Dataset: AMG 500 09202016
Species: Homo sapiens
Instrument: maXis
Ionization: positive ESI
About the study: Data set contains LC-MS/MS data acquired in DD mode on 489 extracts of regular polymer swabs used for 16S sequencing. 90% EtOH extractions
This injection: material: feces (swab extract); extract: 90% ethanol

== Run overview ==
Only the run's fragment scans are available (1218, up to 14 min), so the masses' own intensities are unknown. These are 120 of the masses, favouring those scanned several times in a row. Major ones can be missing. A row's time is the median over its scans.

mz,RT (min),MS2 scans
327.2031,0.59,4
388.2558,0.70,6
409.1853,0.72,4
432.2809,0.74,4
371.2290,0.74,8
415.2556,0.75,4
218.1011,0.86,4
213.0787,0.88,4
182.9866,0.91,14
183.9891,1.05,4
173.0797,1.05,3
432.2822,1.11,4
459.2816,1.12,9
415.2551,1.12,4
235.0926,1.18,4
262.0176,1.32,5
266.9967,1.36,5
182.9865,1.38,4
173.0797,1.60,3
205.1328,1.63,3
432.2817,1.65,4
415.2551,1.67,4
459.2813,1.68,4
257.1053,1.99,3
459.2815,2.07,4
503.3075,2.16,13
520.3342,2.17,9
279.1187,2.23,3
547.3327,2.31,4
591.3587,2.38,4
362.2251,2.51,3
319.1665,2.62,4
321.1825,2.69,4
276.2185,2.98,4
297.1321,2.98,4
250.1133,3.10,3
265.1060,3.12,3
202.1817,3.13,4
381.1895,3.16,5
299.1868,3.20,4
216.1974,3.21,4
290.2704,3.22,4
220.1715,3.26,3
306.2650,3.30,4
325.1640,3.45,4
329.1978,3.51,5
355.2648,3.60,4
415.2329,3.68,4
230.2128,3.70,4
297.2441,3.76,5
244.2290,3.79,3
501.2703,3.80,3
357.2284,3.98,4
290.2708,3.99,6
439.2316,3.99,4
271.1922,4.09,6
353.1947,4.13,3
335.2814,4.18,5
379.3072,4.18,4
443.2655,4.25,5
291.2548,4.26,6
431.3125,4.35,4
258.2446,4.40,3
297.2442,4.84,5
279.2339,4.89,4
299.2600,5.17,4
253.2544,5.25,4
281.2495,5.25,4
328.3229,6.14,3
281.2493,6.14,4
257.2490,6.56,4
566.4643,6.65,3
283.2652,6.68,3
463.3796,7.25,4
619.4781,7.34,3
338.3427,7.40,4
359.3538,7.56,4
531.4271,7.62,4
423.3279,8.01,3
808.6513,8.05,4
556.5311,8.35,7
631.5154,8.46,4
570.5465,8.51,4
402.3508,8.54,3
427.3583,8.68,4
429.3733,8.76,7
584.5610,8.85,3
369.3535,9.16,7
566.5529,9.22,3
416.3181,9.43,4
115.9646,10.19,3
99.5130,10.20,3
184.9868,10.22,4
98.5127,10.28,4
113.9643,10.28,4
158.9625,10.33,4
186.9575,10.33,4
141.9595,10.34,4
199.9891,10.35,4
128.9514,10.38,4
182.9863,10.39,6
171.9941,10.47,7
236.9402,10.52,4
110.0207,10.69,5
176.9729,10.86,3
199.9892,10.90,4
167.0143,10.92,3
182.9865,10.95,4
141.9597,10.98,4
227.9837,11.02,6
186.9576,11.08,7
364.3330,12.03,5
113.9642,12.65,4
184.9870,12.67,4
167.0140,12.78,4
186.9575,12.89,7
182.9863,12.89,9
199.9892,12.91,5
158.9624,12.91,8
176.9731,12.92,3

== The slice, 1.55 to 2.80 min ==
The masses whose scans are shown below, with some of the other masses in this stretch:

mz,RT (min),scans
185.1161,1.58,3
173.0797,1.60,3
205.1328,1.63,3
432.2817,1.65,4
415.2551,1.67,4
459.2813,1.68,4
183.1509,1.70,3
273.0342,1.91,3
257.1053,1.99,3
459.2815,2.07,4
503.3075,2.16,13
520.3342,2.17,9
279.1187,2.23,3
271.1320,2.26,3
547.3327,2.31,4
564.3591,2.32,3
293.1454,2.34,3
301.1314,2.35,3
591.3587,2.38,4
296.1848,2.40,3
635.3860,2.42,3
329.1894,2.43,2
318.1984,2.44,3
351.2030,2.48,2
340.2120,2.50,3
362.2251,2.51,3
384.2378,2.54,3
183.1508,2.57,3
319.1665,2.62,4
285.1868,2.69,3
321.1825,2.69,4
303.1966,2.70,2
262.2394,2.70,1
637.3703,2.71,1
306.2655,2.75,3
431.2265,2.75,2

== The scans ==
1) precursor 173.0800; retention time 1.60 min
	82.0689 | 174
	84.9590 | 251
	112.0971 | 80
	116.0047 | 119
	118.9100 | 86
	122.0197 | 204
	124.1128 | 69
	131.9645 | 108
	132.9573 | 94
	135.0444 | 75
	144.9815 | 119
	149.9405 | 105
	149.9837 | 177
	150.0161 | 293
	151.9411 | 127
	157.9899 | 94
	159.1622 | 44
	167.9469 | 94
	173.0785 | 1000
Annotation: Tentative composition C6H14NaO4+. Another ion of the same compound would help confirm this. Much of the strong signal is not assigned to this ion.

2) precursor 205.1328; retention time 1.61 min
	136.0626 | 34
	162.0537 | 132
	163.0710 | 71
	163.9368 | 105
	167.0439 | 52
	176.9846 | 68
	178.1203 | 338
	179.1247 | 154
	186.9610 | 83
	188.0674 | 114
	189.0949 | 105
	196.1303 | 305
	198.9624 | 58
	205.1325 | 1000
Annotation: The ion is C10H18N2NaO+. A better scan would help confirm this.

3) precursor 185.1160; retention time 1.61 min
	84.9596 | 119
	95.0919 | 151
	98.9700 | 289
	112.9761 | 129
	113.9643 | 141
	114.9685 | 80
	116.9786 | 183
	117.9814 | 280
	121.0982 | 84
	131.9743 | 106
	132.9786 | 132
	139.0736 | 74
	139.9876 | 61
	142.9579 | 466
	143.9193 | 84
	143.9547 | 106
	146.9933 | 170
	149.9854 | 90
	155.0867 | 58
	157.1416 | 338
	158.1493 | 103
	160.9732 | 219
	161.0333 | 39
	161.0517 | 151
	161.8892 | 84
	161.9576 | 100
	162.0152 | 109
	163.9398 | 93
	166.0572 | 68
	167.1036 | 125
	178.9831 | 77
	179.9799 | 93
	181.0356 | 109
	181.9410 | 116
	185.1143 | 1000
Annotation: Precursor loses C2H6O to 139.0736. Formula: undetermined. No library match.

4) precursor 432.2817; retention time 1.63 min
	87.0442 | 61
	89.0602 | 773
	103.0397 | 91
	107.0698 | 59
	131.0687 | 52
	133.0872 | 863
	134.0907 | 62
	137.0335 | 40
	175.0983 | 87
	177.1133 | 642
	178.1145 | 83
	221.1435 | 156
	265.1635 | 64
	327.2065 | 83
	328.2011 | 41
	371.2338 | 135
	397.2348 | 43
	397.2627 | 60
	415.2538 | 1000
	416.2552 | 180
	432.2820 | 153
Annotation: [M+NH4]+ of C18H38O10, probably Nonaethylene glycol, OCCOCCOCCOCCOCCOCCOCCOCCOCCO. Confidence 0.84. Class: Organooxygen compounds.
Possible structures for C18H38O10 [M+NH4]+ (probability):
Nonaethylene glycol, OCCOCCOCCOCCOCCOCCOCCOCCOCCO: 0.84
none of these: 0.16
Peaks:
432.2820 = precursor
415.2538 = C18H39O10+ (loss of NH3)
328.2011 = C13H30NO8+
177.1133 = C8H17O4+ (*CCOCCOCCOCCO)
175.0983 = C8H15O4+
133.0872 = C6H13O3+ (*CCOCCOCCO)
107.0698 = C4H11O3+ (*OCCOCCO)
103.0397 = C4H7O3+
89.0602 = C4H9O2+ (*CCOCCO)
87.0442 = C4H7O2+

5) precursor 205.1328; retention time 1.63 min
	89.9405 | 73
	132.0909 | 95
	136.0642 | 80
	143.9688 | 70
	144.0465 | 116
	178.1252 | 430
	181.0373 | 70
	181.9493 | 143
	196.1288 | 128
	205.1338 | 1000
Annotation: The ion is C10H18N2NaO+. A better scan would help confirm this.

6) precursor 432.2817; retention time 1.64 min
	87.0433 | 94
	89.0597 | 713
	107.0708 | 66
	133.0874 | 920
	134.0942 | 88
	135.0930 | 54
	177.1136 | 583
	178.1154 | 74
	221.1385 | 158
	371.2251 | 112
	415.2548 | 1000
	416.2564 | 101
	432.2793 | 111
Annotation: [M+NH4]+ of C18H38O10, probably Nonaethylene glycol, OCCOCCOCCOCCOCCOCCOCCOCCOCCO. Confidence 0.84. Class: Organooxygen compounds.
Possible structures for C18H38O10 [M+NH4]+ (probability):
Nonaethylene glycol, OCCOCCOCCOCCOCCOCCOCCOCCOCCO: 0.84
none of these: 0.16
Peaks:
432.2793 = precursor
415.2548 = C18H39O10+ (loss of NH3)
221.1385 = C10H21O5+ (*CCOCCOCCOCCOCCO)
177.1136 = C8H17O4+ (*CCOCCOCCOCCO)
133.0874 = C6H13O3+ (*CCOCCOCCO)
107.0708 = C4H11O3+ (*OCCOCCO)
89.0597 = C4H9O2+ (*CCOCCO)
87.0433 = C4H7O2+

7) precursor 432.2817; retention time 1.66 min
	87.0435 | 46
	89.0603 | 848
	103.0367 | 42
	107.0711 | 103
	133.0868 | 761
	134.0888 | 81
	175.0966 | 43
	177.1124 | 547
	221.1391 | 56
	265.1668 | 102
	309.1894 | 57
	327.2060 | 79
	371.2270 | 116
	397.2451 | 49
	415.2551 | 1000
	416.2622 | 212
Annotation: [M+NH4]+ of C18H38O10, probably Nonaethylene glycol, OCCOCCOCCOCCOCCOCCOCCOCCOCCO. Confidence 0.84. Class: Organooxygen compounds.
Possible structures for C18H38O10 [M+NH4]+ (probability):
Nonaethylene glycol, OCCOCCOCCOCCOCCOCCOCCOCCOCCO: 0.84
none of these: 0.16
Peaks:
415.2551 = C18H39O10+ (loss of NH3)
397.2451 = C18H37O9+ (loss of H2O + NH3)
371.2270 = C16H35O9+ (*OCCOCCOCCOCCOCCOCCOCCOCCO)
221.1391 = C10H21O5+ (*CCOCCOCCOCCOCCO)
177.1124 = C8H17O4+ (*CCOCCOCCOCCO)
175.0966 = C8H15O4+
133.0868 = C6H13O3+ (*CCOCCOCCO)
107.0711 = C4H11O3+ (*OCCOCCO)
89.0603 = C4H9O2+ (*CCOCCO)
87.0435 = C4H7O2+

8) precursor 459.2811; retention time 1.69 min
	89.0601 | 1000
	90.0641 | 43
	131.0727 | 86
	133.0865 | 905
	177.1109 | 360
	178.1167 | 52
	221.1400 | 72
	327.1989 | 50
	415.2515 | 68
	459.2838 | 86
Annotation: [M+H]+ of C20H42O11, probably decaethylene glycol, OCCOCCOCCOCCOCCOCCOCCOCCOCCOCCO. Confidence 0.79. Class: Organooxygen compounds. A better scan would help confirm this.
Possible structures for C20H42O11 [M+H]+ (probability):
decaethylene glycol, OCCOCCOCCOCCOCCOCCOCCOCCOCCOCCO: 0.79
none of these: 0.21
Peaks:
459.2838 = precursor
221.1400 = C10H21O5+ (*CCOCCOCCOCCOCCO)
133.0865 = C6H13O3+ (*CCOCCOCCO)
89.0601 = C4H9O2+ (*CCOCCO)

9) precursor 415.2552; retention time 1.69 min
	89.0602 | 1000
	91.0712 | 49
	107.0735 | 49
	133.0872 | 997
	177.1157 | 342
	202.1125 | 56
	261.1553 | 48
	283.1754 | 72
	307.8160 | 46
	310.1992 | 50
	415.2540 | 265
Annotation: Comes out with scan 4, and together they fit one molecule, C18H38O10, as [M+NH4]+ there and [M+H]+ here. [M+H]+ of C18H38O10, probably Nonaethylene glycol, OCCOCCOCCOCCOCCOCCOCCOCCOCCO. Confidence 0.90. Class: Organooxygen compounds. A better scan would help confirm this.
Possible structures for C18H38O10 [M+H]+ (probability):
Nonaethylene glycol, OCCOCCOCCOCCOCCOCCOCCOCCOCCO: 0.90
none of these: 0.10
Peaks:
415.2540 = precursor
283.1754 = C12H27O7+ (*OCCOCCOCCOCCOCCOCCO)
133.0872 = C6H13O3+ (*CCOCCOCCO)
89.0602 = C4H9O2+ (*CCOCCO)

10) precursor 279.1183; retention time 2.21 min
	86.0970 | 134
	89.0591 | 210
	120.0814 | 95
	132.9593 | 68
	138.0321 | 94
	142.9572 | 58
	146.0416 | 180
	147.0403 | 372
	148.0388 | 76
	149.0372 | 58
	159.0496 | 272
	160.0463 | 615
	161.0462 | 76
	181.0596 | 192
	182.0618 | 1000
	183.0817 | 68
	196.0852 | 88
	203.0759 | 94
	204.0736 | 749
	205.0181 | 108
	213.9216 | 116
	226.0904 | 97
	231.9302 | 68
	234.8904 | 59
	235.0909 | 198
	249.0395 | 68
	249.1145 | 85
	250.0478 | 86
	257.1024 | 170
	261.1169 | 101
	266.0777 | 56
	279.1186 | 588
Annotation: By mass alone: 89.0591 C4H9O2+, 86.0970 C5H12N+. Often a marker: 89.0591 (polyethylene glycol unit); isomers are possible. Formula: undetermined. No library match.

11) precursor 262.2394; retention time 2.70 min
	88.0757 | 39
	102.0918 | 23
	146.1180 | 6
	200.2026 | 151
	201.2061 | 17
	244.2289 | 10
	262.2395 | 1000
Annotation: [M+H]+ of C14H31NO3; best candidate, uncertain: 2-[2-(2-hydroxyethoxy)ethyl-octylamino]ethanol, CCCCCCCCN(CCO)CCOCCO. Confidence 0.59.
Possible structures for C14H31NO3 [M+H]+ (probability):
2-[2-(2-hydroxyethoxy)ethyl-octylamino]ethanol, CCCCCCCCN(CCO)CCOCCO: 0.59
none of these: 0.41
Peaks:
262.2395 = precursor
244.2289 = C14H30NO2+ (loss of H2O)
200.2026 = C12H26NO+ (loss of C2H6O2)
146.1180 = C7H16NO2+
102.0918 = C5H12NO+
88.0757 = C4H10NO+

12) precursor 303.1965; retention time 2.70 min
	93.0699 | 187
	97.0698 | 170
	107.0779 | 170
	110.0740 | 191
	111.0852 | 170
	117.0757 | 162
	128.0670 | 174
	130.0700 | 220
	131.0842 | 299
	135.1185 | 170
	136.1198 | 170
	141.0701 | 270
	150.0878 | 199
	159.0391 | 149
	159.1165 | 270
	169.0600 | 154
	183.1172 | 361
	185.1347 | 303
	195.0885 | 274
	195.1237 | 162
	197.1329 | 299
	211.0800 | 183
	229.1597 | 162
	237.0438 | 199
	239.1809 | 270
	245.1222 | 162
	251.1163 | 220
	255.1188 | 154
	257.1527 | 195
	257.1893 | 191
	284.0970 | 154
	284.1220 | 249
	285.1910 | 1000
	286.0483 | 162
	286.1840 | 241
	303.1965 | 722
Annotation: The ion is C19H27O3+. Much of the strong signal is not assigned to this ion.

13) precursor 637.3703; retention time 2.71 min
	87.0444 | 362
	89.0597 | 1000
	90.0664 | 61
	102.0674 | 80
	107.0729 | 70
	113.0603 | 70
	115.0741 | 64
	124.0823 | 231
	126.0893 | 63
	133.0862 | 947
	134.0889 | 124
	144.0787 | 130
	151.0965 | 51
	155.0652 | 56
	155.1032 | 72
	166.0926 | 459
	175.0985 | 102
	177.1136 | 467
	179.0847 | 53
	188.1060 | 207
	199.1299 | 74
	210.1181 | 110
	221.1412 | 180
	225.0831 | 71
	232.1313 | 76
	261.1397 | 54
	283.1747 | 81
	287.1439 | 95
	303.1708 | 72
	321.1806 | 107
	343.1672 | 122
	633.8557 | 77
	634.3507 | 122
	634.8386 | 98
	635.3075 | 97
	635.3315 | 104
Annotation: By mass alone: 89.0597 C4H9O2+, 87.0444 C4H7O2+. Often a marker: 89.0597 (polyethylene glycol unit); isomers are possible. Formula: undetermined. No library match.

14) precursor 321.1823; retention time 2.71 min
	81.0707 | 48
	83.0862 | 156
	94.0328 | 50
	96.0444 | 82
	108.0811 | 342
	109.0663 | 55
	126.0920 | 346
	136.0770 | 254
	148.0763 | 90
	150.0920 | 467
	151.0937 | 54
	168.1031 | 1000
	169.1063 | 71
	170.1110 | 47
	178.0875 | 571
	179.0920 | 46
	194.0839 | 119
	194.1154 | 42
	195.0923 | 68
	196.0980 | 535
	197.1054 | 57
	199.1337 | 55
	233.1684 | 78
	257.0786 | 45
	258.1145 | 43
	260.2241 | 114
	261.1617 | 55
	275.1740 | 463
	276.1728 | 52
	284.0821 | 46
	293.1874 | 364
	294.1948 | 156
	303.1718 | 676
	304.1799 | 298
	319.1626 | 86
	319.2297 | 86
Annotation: C17H25N2O4+; most likely C17H24N2O4 as [M+H]+. No structure assigned. Confidence 0.89.
Peaks:
303.1718 = C17H23N2O3+ (loss of H2O)
293.1874 = C16H25N2O3+ (loss of CO)
261.1617 = C15H21N2O2+ (loss of C2H4O2)
258.1145 = C15H16NO3+
233.1684 = C14H21N2O+ (loss of C3H4O3)
199.1337 = C11H19O3+
196.0980 = C10H14NO3+
194.0839 = C10H12NO3+
178.0875 = C10H12NO2+
168.1031 = C9H14NO2+
150.0920 = C9H12NO+
148.0763 = C9H10NO+
136.0770 = C8H10NO+
126.0920 = C7H12NO+
109.0663 = C7H9O+
108.0811 = C7H10N+
96.0444 = C5H6NO+
83.0862 = C6H11+
81.0707 = C6H9+

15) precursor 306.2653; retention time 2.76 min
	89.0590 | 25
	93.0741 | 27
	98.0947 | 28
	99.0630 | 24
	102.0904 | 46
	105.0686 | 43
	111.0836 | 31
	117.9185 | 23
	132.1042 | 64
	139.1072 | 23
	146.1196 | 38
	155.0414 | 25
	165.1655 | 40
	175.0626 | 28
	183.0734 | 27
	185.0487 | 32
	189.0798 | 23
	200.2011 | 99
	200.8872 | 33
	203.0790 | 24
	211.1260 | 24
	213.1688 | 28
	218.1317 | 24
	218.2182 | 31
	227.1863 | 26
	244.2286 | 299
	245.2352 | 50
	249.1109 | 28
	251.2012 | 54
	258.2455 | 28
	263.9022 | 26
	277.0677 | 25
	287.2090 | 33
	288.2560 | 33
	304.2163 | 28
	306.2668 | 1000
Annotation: Tentative composition C16H36NO4+. Confidence 0.53.
Possible structures for C16H35NO4 [M+H]+ (probability):
OCCCCCCCCCCN(CCO)CCOCCO (in silico): 0.05
2-[2-[2-(2-hydroxyethoxy)ethyl-octylamino]ethoxy]ethanol, CCCCCCCCN(CCOCCO)CCOCCO: 0.04
CC(O)CCCCCCCCN(CCO)CCOCCO (in silico): 0.03
CCCCCC(O)CCCCN(CCO)CCOCCO (in silico): 0.03
none of these: 0.85
Peaks:
306.2668 = precursor
288.2560 = C16H34NO3+ (loss of H2O)
258.2455 = C15H32NO2+ (loss of CH4O2)
244.2286 = C14H30NO2+ (loss of C2H6O2)
200.2011 = C12H26NO+
165.1655 = C12H21+
146.1196 = C7H16NO2+
132.1042 = C6H14NO2+
102.0904 = C5H12NO+

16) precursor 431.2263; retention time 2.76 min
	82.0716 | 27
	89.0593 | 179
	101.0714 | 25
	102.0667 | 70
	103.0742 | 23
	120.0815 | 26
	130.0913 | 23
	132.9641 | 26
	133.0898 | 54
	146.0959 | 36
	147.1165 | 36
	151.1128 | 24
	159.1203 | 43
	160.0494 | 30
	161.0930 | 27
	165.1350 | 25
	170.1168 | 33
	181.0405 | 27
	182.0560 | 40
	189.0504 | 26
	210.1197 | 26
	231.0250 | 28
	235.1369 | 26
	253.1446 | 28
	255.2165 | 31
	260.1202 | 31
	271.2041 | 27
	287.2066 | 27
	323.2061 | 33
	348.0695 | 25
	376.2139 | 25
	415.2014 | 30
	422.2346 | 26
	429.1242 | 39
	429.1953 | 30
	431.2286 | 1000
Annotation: By mass alone: 120.0815 C8H10N+, 101.0714 C4H9N2O+, 89.0593 C4H9O2+. Often a marker: 89.0593 (polyethylene glycol unit); isomers are possible. Formula: undetermined. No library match.

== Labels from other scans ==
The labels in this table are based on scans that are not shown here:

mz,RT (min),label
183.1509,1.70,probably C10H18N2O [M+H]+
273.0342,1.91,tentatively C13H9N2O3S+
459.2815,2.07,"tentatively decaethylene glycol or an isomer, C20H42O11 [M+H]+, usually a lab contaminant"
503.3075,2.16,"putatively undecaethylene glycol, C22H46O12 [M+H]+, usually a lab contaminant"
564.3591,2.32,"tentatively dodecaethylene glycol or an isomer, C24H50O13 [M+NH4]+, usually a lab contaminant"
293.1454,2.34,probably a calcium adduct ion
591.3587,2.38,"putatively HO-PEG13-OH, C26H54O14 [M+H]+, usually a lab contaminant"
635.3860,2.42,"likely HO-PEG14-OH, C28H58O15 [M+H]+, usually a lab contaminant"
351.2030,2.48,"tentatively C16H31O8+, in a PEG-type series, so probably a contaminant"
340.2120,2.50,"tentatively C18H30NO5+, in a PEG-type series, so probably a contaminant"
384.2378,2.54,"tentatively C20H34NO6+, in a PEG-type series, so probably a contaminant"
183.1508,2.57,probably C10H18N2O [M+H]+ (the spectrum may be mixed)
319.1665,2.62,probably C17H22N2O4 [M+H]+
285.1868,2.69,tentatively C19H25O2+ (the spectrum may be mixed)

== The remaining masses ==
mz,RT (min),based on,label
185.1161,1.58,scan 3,unknown
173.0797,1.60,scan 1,tentatively C6H14NaO4+ (the spectrum may be mixed)
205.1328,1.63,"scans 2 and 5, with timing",probably [M+Na]+ of the molecule that gives 183.1509 (C10H18N2O)
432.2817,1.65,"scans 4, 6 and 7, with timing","probably [M+NH4]+ of the molecule that gives 415.2551 (likely Nonaethylene glycol), usually a lab contaminant"
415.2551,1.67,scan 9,"likely Nonaethylene glycol, C18H38O10 [M+H]+, usually a lab contaminant"
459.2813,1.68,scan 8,"likely decaethylene glycol, C20H42O11 [M+H]+, usually a lab contaminant"
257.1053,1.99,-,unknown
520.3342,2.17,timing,"probably [M+NH4]+ of the molecule that gives 503.3075 (putatively undecaethylene glycol), usually a lab contaminant"
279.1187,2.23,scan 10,unknown
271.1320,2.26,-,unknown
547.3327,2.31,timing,"probably [M+H]+ of the molecule that gives 564.3591 (tentatively dodecaethylene glycol or an isomer), usually a lab contaminant"
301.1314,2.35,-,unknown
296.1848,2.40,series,"likely a PEG-type polymer or detergent, one of a series 44.026 Da apart in neutral mass"
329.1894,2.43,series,"likely a PEG-type polymer or detergent, one of a series 44.026 Da apart in neutral mass"
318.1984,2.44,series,"likely a PEG-type polymer or detergent, one of a series 44.026 Da apart in neutral mass"
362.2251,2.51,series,"likely a PEG-type polymer or detergent, one of a series 44.026 Da apart in neutral mass"
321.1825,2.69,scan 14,probably C17H24N2O4 [M+H]+
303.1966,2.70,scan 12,probably C19H27O3+ (the spectrum may be mixed)
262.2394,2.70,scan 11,"tentatively 2-[2-(2-hydroxyethoxy)ethyl-octylamino]ethanol, C14H31NO3 [M+H]+, usually a lab contaminant"
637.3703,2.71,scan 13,unknown
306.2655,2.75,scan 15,tentatively C16H36NO4+
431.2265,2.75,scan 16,unknown

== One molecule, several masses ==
- At 1.67 min, 2 masses probably come from one molecule, likely Nonaethylene glycol (C18H38O10), usually a lab contaminant: 415.2551 [M+H]+ and 432.2817 [M+NH4]+.
- At 1.70 min, 2 masses probably come from one molecule, C10H18N2O: 183.1509 [M+H]+ and 205.1328 [M+Na]+.
- At 2.16 min, 2 masses probably come from one molecule, putatively undecaethylene glycol (C22H46O12), usually a lab contaminant: 503.3075 [M+H]+ and 520.3342 [M+NH4]+.
- At 2.32 min, 2 masses probably come from one molecule, tentatively dodecaethylene glycol or an isomer (C24H50O13), usually a lab contaminant: 564.3591 [M+NH4]+ and 547.3327 [M+H]+.